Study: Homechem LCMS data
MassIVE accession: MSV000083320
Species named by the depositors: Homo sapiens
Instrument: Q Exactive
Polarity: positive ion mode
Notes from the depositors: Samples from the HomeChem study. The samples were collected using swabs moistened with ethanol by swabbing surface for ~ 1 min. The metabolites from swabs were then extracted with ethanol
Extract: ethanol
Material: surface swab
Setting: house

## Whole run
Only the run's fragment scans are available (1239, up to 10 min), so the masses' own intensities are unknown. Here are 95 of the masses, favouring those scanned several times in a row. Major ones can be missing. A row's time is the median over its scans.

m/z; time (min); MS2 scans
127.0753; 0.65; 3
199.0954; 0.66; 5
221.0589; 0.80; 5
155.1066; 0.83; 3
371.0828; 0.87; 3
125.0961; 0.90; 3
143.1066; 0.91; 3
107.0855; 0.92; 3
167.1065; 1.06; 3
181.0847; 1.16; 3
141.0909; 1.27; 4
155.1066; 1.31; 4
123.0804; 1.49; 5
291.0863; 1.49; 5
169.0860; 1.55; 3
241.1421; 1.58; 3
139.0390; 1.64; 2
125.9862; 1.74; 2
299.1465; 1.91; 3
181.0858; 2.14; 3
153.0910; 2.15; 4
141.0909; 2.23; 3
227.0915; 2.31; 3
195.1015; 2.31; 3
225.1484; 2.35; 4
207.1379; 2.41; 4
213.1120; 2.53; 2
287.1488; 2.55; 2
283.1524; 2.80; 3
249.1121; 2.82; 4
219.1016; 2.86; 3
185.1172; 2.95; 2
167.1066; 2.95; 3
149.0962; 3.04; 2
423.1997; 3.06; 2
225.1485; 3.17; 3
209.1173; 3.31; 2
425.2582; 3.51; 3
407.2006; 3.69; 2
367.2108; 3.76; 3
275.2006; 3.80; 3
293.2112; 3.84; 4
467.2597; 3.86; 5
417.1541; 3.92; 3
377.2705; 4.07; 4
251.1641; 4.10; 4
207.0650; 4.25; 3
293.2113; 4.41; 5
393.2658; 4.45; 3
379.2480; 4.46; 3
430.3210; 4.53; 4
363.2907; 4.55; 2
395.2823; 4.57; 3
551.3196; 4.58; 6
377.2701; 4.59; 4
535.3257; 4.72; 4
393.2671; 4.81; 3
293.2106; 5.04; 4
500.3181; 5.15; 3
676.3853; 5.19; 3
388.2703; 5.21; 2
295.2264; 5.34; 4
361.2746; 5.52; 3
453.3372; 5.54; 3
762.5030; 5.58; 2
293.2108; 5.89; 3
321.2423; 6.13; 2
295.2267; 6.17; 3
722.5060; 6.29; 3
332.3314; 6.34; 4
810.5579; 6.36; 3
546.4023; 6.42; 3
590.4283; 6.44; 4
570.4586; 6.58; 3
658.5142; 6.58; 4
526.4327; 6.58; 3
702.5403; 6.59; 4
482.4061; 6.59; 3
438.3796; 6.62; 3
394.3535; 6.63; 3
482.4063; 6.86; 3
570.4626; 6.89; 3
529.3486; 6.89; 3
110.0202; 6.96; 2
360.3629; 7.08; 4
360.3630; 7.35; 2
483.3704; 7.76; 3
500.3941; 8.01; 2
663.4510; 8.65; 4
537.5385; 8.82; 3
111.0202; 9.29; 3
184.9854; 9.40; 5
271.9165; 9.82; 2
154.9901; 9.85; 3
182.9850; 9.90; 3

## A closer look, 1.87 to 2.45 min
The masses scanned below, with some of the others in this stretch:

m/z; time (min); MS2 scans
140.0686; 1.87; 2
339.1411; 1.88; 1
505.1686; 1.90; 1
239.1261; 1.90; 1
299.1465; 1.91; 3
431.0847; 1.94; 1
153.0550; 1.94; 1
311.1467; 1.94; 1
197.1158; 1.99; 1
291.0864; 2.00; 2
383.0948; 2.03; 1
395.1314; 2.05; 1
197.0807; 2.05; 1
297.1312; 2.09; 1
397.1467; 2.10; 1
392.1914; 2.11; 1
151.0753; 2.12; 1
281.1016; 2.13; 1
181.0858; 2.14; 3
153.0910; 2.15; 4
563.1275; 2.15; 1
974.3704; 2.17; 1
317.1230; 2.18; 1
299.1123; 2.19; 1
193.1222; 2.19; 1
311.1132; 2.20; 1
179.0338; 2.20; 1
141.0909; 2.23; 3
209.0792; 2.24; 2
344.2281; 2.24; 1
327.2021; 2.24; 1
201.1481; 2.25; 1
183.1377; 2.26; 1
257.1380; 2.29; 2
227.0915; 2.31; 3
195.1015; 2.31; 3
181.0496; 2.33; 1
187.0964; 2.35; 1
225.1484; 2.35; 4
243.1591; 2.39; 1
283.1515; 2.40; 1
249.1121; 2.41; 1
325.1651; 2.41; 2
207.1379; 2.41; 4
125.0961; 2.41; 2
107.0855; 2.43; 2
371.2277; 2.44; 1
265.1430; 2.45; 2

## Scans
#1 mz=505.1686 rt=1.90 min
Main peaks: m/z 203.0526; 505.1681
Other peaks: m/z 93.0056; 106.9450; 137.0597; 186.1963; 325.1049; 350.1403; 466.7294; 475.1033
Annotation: Tentatively Hovetrichoside A, COc1cc(C(CO)C(OC2OC(CO)C(O)C(O)C2O)c2ccc(O)c(OC)c2)ccc1O or a related isomer (C23H30O11, [M+Na]+). (p = 0.59). Likely class: Stilbenes.
Annotated peaks: m/z 137.0597 C8H9O2+; m/z 203.0526 C6H12NaO6+; m/z 325.1049 C17H18NaO5+ (C6H12O6 lost); m/z 505.1681 precursor

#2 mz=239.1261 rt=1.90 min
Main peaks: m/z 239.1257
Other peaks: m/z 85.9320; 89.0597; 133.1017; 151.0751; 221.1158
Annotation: C11H20NaO4+; most likely C11H20O4 as [M+Na]+. No structure assigned. A better scan would help confirm this. (p = 0.84).
Annotated peaks: m/z 89.0597 C4H9O2+ (C7H11NaO2 lost); m/z 133.1017 C10H13+; m/z 151.0751 C9H11O2+; m/z 221.1158 C11H18NaO3+ (H2O lost); m/z 239.1257 precursor

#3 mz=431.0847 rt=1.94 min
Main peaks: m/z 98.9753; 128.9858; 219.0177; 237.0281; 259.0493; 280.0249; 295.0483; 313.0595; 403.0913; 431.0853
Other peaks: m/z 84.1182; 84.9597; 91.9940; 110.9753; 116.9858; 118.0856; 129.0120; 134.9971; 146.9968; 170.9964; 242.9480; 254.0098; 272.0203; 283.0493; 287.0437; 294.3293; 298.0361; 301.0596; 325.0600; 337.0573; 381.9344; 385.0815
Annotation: Likely metal adduct ion. (p = 0.73)

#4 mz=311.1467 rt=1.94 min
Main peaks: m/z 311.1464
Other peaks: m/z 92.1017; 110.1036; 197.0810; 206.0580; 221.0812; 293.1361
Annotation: Tentative composition C14H24NaO6+. (p = 0.69).
Annotated peaks: m/z 197.0810 C10H13O4+; m/z 293.1361 C14H22NaO5+ (H2O lost); m/z 311.1464 precursor

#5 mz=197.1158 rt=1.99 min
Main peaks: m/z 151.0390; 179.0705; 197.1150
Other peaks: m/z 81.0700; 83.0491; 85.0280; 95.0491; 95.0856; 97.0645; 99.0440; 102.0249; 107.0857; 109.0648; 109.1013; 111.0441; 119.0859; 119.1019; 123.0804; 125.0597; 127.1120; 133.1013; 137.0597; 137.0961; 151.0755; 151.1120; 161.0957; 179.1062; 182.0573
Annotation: Neutral losses: H2O to 179.1062. Fragments with one fitting formula: 151.1120 C10H15O+, 137.0961 C9H13O+, 133.1013 C10H13+, 127.1120 C8H15O+, 125.0597 C7H9O2+, 123.0804 C8H11O+, 109.1013 C8H13+, 109.0648 C7H9O+, 107.0857 C8H11+, 99.0440 C5H7O2+, 95.0856 C7H11+, 95.0491 C6H7O+.

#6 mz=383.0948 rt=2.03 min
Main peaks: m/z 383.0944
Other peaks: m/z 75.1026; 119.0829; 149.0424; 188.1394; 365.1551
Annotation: Tentative composition C15H20NaO10+. This ion alone may not settle the call.

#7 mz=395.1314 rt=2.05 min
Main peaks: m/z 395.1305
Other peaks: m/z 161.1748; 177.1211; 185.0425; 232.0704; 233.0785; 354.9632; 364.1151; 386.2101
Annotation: [M+Na]+ of C17H24O9; probably Syringin, COc1cc(C=CCO)cc(OC)c1OC1OC(CO)C(O)C(O)C1O or a near isomer. (p = 0.88). Likely class: Organooxygen compounds.
Annotated peaks: m/z 185.0425 C6H10NaO5+; m/z 232.0704 C11H13NaO4+•; m/z 233.0785 C11H14NaO4+ (C6H10O5 lost); m/z 395.1305 precursor

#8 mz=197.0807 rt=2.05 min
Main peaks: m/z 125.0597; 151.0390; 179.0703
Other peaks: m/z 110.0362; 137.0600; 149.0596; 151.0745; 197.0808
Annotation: Tentatively beta-Hydroxypropiovanillone, COc1cc(C(=O)CCO)ccc1O (C10H12O4, [M+H]+). (p = 0.59). Likely class: Organooxygen compounds.
Structure candidates for C10H12O4 [M+H]+, most likely first: 0.59 beta-Hydroxypropiovanillone, COc1cc(C(=O)CCO)ccc1O; 0.03 3-hydroxy-1-(3-hydroxy-4-methoxyphenyl)propan-1-one, COc1ccc(C(=O)CCO)cc1O; 0.38 other
Annotated peaks: m/z 125.0597 C7H9O2+ (C3H4O2 lost); m/z 151.0390 C8H7O3+ (C2H6O lost); m/z 151.0745 C9H11O2+ (CH2O2 lost); m/z 179.0703 C10H11O3+ (H2O lost); m/z 197.0808 precursor

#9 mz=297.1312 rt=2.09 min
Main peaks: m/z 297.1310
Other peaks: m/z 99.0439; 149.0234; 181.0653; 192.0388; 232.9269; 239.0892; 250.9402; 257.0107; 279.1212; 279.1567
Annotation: Tentatively the lipid FA 13:2;O4 (C13H22O6, [M+Na]+). (p = 0.59).
Annotated peaks: m/z 99.0439 C5H7O2+ (C8H15NaO4 lost); m/z 149.0234 C8H5O3+; m/z 239.0892 C10H16NaO5+ (C3H6O lost); m/z 279.1212 C13H20NaO5+ (H2O lost); m/z 297.1310 precursor

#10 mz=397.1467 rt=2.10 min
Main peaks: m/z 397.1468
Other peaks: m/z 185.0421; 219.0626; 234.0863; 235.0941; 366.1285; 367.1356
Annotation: Tentatively Dihydrosyringin, COc1cc(CCCO)cc(OC)c1OC1OC(CO)C(O)C(O)C1O or a related isomer (C17H26O9, [M+Na]+). (p = 0.54). Likely class: Organooxygen compounds.
Annotated peaks: m/z 185.0421 C6H10NaO5+; m/z 219.0626 C10H12NaO4+ (C7H14O5 lost); m/z 234.0863 C11H15NaO4+•; m/z 235.0941 C11H16NaO4+ (C6H10O5 lost); m/z 367.1356 C16H24NaO8+ (CH2O lost); m/z 397.1468 precursor

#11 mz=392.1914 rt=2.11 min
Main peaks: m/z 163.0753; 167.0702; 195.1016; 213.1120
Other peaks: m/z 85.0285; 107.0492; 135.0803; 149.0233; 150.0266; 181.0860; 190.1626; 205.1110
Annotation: Comes out with scan 10, and the two masses fit one molecule, C17H26O9, as [M+Na]+ there and [M+NH4]+ here. Tentatively Dihydrosyringin, COc1cc(CCCO)cc(OC)c1OC1OC(CO)C(O)C(O)C1O or a related isomer (C17H26O9, [M+NH4]+). (p = 0.61). Likely class: Organooxygen compounds.
Annotated peaks: m/z 85.0285 C4H5O2+; m/z 107.0492 C7H7O+; m/z 135.0803 C9H11O+; m/z 149.0233 C8H5O3+; m/z 163.0753 C10H11O2+; m/z 167.0702 C9H11O3+; m/z 195.1016 C11H15O3+ (C6H15NO6 lost); m/z 213.1120 C11H17O4+ (C6H13NO5 lost)

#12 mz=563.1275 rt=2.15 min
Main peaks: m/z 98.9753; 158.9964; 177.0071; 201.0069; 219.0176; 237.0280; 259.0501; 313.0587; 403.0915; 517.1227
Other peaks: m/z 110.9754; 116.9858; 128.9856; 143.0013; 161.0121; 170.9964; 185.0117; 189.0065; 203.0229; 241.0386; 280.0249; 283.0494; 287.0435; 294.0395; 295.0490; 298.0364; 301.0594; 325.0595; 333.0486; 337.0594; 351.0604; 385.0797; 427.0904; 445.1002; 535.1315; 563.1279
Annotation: Neutral losses: CO to 535.1315, CH2O2 to 517.1227.

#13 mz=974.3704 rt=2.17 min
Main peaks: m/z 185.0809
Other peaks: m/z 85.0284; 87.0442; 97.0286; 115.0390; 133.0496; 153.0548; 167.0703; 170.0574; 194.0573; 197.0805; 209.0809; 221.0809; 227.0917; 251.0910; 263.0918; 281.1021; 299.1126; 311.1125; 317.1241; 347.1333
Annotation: Tentative composition C40H64NO26+. (p = 0.67).
Annotated peaks: m/z 97.0286 C5H5O2+; m/z 115.0390 C5H7O3+; m/z 133.0496 C5H9O4+; m/z 153.0548 C8H9O3+; m/z 167.0703 C9H11O3+; m/z 185.0809 C9H13O4+; m/z 197.0805 C10H13O4+; m/z 209.0809 C11H13O4+; m/z 227.0917 C11H15O5+; m/z 251.0910 C13H15O5+; m/z 263.0918 C14H15O5+; m/z 281.1021 C14H17O6+; m/z 299.1126 C14H19O7+; m/z 317.1241 C14H21O8+

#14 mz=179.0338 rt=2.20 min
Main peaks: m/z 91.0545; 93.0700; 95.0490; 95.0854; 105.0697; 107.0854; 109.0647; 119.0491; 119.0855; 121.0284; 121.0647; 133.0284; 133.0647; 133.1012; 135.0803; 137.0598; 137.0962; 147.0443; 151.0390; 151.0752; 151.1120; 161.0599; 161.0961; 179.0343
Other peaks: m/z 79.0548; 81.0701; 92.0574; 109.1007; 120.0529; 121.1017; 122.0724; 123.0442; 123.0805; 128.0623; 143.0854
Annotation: Tentative composition C9H7O4+. May be an in-source fragment.

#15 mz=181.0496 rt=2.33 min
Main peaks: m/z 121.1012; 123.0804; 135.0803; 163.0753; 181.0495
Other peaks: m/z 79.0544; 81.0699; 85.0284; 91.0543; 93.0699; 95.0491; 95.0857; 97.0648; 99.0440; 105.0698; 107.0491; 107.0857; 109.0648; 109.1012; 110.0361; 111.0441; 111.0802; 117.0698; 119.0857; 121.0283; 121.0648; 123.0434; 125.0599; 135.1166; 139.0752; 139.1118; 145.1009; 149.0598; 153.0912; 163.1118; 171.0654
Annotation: Composition C9H9O4+; not identified further. May be an in-source fragment. Some main peaks are unassigned, so the spectrum may be mixed.

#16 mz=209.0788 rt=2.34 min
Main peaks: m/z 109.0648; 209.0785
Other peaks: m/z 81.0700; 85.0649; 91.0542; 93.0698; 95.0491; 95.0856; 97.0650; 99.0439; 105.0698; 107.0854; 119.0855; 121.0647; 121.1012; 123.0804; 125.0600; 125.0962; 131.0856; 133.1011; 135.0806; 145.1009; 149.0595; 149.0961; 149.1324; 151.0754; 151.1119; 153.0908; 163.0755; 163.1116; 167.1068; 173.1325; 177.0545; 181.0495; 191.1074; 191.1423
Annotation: C9H14NaO4+; most likely C9H14O4 as [M+Na]+. No structure assigned. This ion alone may not settle the call. (p = 0.80).
Annotated peaks: m/z 81.0700 C6H9+ (C3H5NaO4 lost); m/z 85.0649 C5H9O+ (C4H5NaO3 lost); m/z 91.0542 C7H7+; m/z 93.0698 C7H9+ (C2H5NaO4 lost); m/z 95.0491 C6H7O+ (C3H7NaO3 lost); m/z 95.0856 C7H11+ (C2H3NaO4 lost); m/z 97.0650 C6H9O+ (C3H5NaO3 lost); m/z 99.0439 C5H7O2+ (C4H7NaO2 lost); m/z 105.0698 C8H9+; m/z 107.0854 C8H11+ (CH3NaO4 lost); m/z 109.0648 C7H9O+ (C2H5NaO3 lost); m/z 121.0647 C8H9O+; m/z 123.0804 C8H11O+ (CH3NaO3 lost); m/z 125.0600 C7H9O2+ (C2H5NaO2 lost); m/z 125.0962 C8H13O+ (CHNaO3 lost); m/z 135.0806 C9H11O+; m/z 149.0595 C9H9O2+; m/z 151.0754 C9H11O2+; m/z 209.0785 precursor

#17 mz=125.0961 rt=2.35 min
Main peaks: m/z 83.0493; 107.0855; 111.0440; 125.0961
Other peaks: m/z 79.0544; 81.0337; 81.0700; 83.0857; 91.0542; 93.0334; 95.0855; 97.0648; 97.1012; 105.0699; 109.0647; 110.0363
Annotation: C8H13O+; most likely C8H12O as [M+H]+. No structure assigned. (p = 0.79). Likely class: Organooxygen compounds.
Structure candidates for C8H12O [M+H]+, most likely first: 0.03 2,4-dimethylcyclohex-2-en-1-one, CC1=CC(C)CCC1=O; 0.03 3,4-dimethylcyclohex-2-en-1-one, CC1=CC(=O)CCC1C; 0.03 1-(5-methylcyclopenten-1-yl)ethanone, CC(=O)C1=CCCC1C; 0.03 2,3-Dimethyl-2-cyclohexen-1-one, CC1=C(C)C(=O)CCC1; 0.88 other
Annotated peaks: m/z 79.0544 C6H7+ (C2H6O lost); m/z 81.0700 C6H9+ (C2H4O lost); m/z 83.0493 C5H7O+ (C3H6 lost); m/z 83.0857 C6H11+ (C2H2O lost); m/z 91.0542 C7H7+; m/z 97.0648 C6H9O+ (C2H4 lost); m/z 97.1012 C7H13+ (CO lost); m/z 107.0855 C8H11+ (H2O lost); m/z 109.0647 C7H9O+ (CH4 lost); m/z 125.0961 precursor

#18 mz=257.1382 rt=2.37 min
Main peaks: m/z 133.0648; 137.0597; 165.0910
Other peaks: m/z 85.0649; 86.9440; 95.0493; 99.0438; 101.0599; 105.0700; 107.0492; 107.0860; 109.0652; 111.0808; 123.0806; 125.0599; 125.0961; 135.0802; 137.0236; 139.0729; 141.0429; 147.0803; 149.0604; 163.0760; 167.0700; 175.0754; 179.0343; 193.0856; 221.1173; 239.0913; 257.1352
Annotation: Tentatively 2-[4-(3-Hydroxypropyl)-2-methoxyphenoxy]-1,3-propanediol, COc1cc(CCCO)ccc1OC(CO)CO (C13H20O5, [M+H]+). (p = 0.63).
Structure candidates for C13H20O5 [M+H]+, most likely first: 0.63 2-[4-(3-Hydroxypropyl)-2-methoxyphenoxy]-1,3-propanediol, COc1cc(CCCO)ccc1OC(CO)CO; 0.37 other
Annotated peaks: m/z 95.0493 C6H7O+ (C7H14O4 lost); m/z 99.0438 C5H7O2+ (C8H14O3 lost); m/z 101.0599 C5H9O2+ (C8H12O3 lost); m/z 105.0700 C8H9+ (C5H12O5 lost); m/z 107.0492 C7H7O+ (C6H14O4 lost); m/z 125.0961 C8H13O+ (C5H8O4 lost); m/z 133.0648 C9H9O+; m/z 137.0597 C8H9O2+ (C5H12O3 lost); m/z 163.0760 C10H11O2+; m/z 165.0910 C10H13O2+ (C3H8O3 lost); m/z 175.0754 C11H11O2+; m/z 193.0856 C11H13O3+

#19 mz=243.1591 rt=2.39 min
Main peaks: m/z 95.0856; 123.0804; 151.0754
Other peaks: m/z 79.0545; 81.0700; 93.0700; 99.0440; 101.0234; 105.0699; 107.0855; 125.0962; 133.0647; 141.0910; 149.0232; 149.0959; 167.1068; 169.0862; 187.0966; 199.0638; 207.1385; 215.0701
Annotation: C13H23O4+; most likely C13H22O4 as [M+H]+. No structure assigned. (p = 0.88).
Annotated peaks: m/z 79.0545 C6H7+ (C7H16O4 lost); m/z 81.0700 C6H9+ (C7H14O4 lost); m/z 95.0856 C7H11+ (C6H12O4 lost); m/z 105.0699 C8H9+; m/z 123.0804 C8H11O+ (C5H12O3 lost); m/z 125.0962 C8H13O+ (C5H10O3 lost); m/z 141.0910 C8H13O2+ (C5H10O2 lost); m/z 167.1068 C10H15O2+ (C3H8O2 lost); m/z 169.0862 C9H13O3+ (C4H10O lost); m/z 187.0966 C9H15O4+ (C4H8 lost); m/z 207.1385 C13H19O2+ (2 H2O lost)

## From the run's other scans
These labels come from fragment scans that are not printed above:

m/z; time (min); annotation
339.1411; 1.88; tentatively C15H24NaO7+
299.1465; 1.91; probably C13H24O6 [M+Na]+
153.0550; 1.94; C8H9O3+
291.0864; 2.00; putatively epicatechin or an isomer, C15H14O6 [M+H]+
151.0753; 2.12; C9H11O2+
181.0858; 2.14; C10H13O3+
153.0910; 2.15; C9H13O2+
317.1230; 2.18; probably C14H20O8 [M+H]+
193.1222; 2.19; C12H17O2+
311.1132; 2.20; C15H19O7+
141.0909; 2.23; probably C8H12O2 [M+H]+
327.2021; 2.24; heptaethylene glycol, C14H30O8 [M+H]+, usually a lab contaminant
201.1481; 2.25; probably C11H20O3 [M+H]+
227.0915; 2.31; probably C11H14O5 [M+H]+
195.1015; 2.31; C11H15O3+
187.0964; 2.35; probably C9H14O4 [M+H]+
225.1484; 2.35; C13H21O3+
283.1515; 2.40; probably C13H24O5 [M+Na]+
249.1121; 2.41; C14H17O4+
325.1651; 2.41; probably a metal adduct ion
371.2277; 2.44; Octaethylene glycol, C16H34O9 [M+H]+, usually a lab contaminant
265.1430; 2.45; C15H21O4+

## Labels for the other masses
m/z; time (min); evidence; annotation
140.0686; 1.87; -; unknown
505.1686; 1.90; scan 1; tentatively Hovetrichoside A or an isomer, C23H30O11 [M+Na]+
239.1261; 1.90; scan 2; probably C11H20O4 [M+Na]+
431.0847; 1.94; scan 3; probably a metal adduct ion
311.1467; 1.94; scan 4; tentatively C14H24NaO6+
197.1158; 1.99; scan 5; unknown
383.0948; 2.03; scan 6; tentatively C15H20NaO10+
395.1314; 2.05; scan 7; likely Syringin or an isomer, C17H24O9 [M+Na]+
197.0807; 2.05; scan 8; tentatively beta-Hydroxypropiovanillone, C10H12O4 [M+H]+
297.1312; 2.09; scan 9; tentatively FA 13:2;O4, C13H22O6 [M+Na]+
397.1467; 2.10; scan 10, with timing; probably [M+Na]+ of the molecule that gives 392.1914 (tentatively Dihydrosyringin or an isomer)
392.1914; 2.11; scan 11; tentatively Dihydrosyringin or an isomer, C17H26O9 [M+NH4]+
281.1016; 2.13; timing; probably [M+H-2H2O]+ of the molecule that gives 317.1230 (C14H20O8)
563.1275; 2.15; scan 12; unknown
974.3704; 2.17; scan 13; tentatively C40H64NO26+
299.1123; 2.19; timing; probably [M+H-H2O]+ of the molecule that gives 317.1230 (C14H20O8)
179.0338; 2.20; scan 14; tentatively C9H7O4+
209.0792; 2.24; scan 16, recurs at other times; probably C9H14O4 [M+Na]+ (perhaps background, or a peak's tail)
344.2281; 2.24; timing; probably [M+NH4]+ of the molecule that gives 327.2021 (heptaethylene glycol), usually a lab contaminant
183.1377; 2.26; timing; probably [M+H-H2O]+ of the molecule that gives 201.1481 (C11H20O3)
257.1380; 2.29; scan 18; tentatively 2-[4-(3-Hydroxypropyl)-2-methoxyphenoxy]-1,3-propanediol, C13H20O5 [M+H]+
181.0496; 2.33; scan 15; probably C9H9O4+ (the spectrum may be mixed)
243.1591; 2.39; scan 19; probably C13H22O4 [M+H]+
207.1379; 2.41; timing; probably [M+H-2H2O]+ of the molecule that gives 243.1591 (C13H22O4)
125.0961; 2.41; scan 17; probably C8H12O [M+H]+
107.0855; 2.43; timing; probably [M+H-H2O]+ of the molecule that gives 125.0961 (C8H12O)

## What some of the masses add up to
- At 2.11 min, 2 masses probably come from one molecule, tentatively Dihydrosyringin or an isomer (C17H26O9): 392.1914 [M+NH4]+ and 397.1467 [M+Na]+.
- At 2.18 min, 3 masses probably come from one molecule, C14H20O8: 317.1230 [M+H]+, 299.1123 [M+H-H2O]+ and 281.1016 [M+H-2H2O]+.
- At 2.24 min, 2 masses probably come from one molecule, heptaethylene glycol (C14H30O8), usually a lab contaminant: 327.2021 [M+H]+ and 344.2281 [M+NH4]+.
- At 2.25 min, 2 masses probably come from one molecule, C11H20O3: 201.1481 [M+H]+ and 183.1377 [M+H-H2O]+.
- At 2.39 min, 2 masses probably come from one molecule, C13H22O4: 243.1591 [M+H]+ and 207.1379 [M+H-2H2O]+.
- At 2.41 min, 2 masses probably come from one molecule, C8H12O: 125.0961 [M+H]+ and 107.0855 [M+H-H2O]+.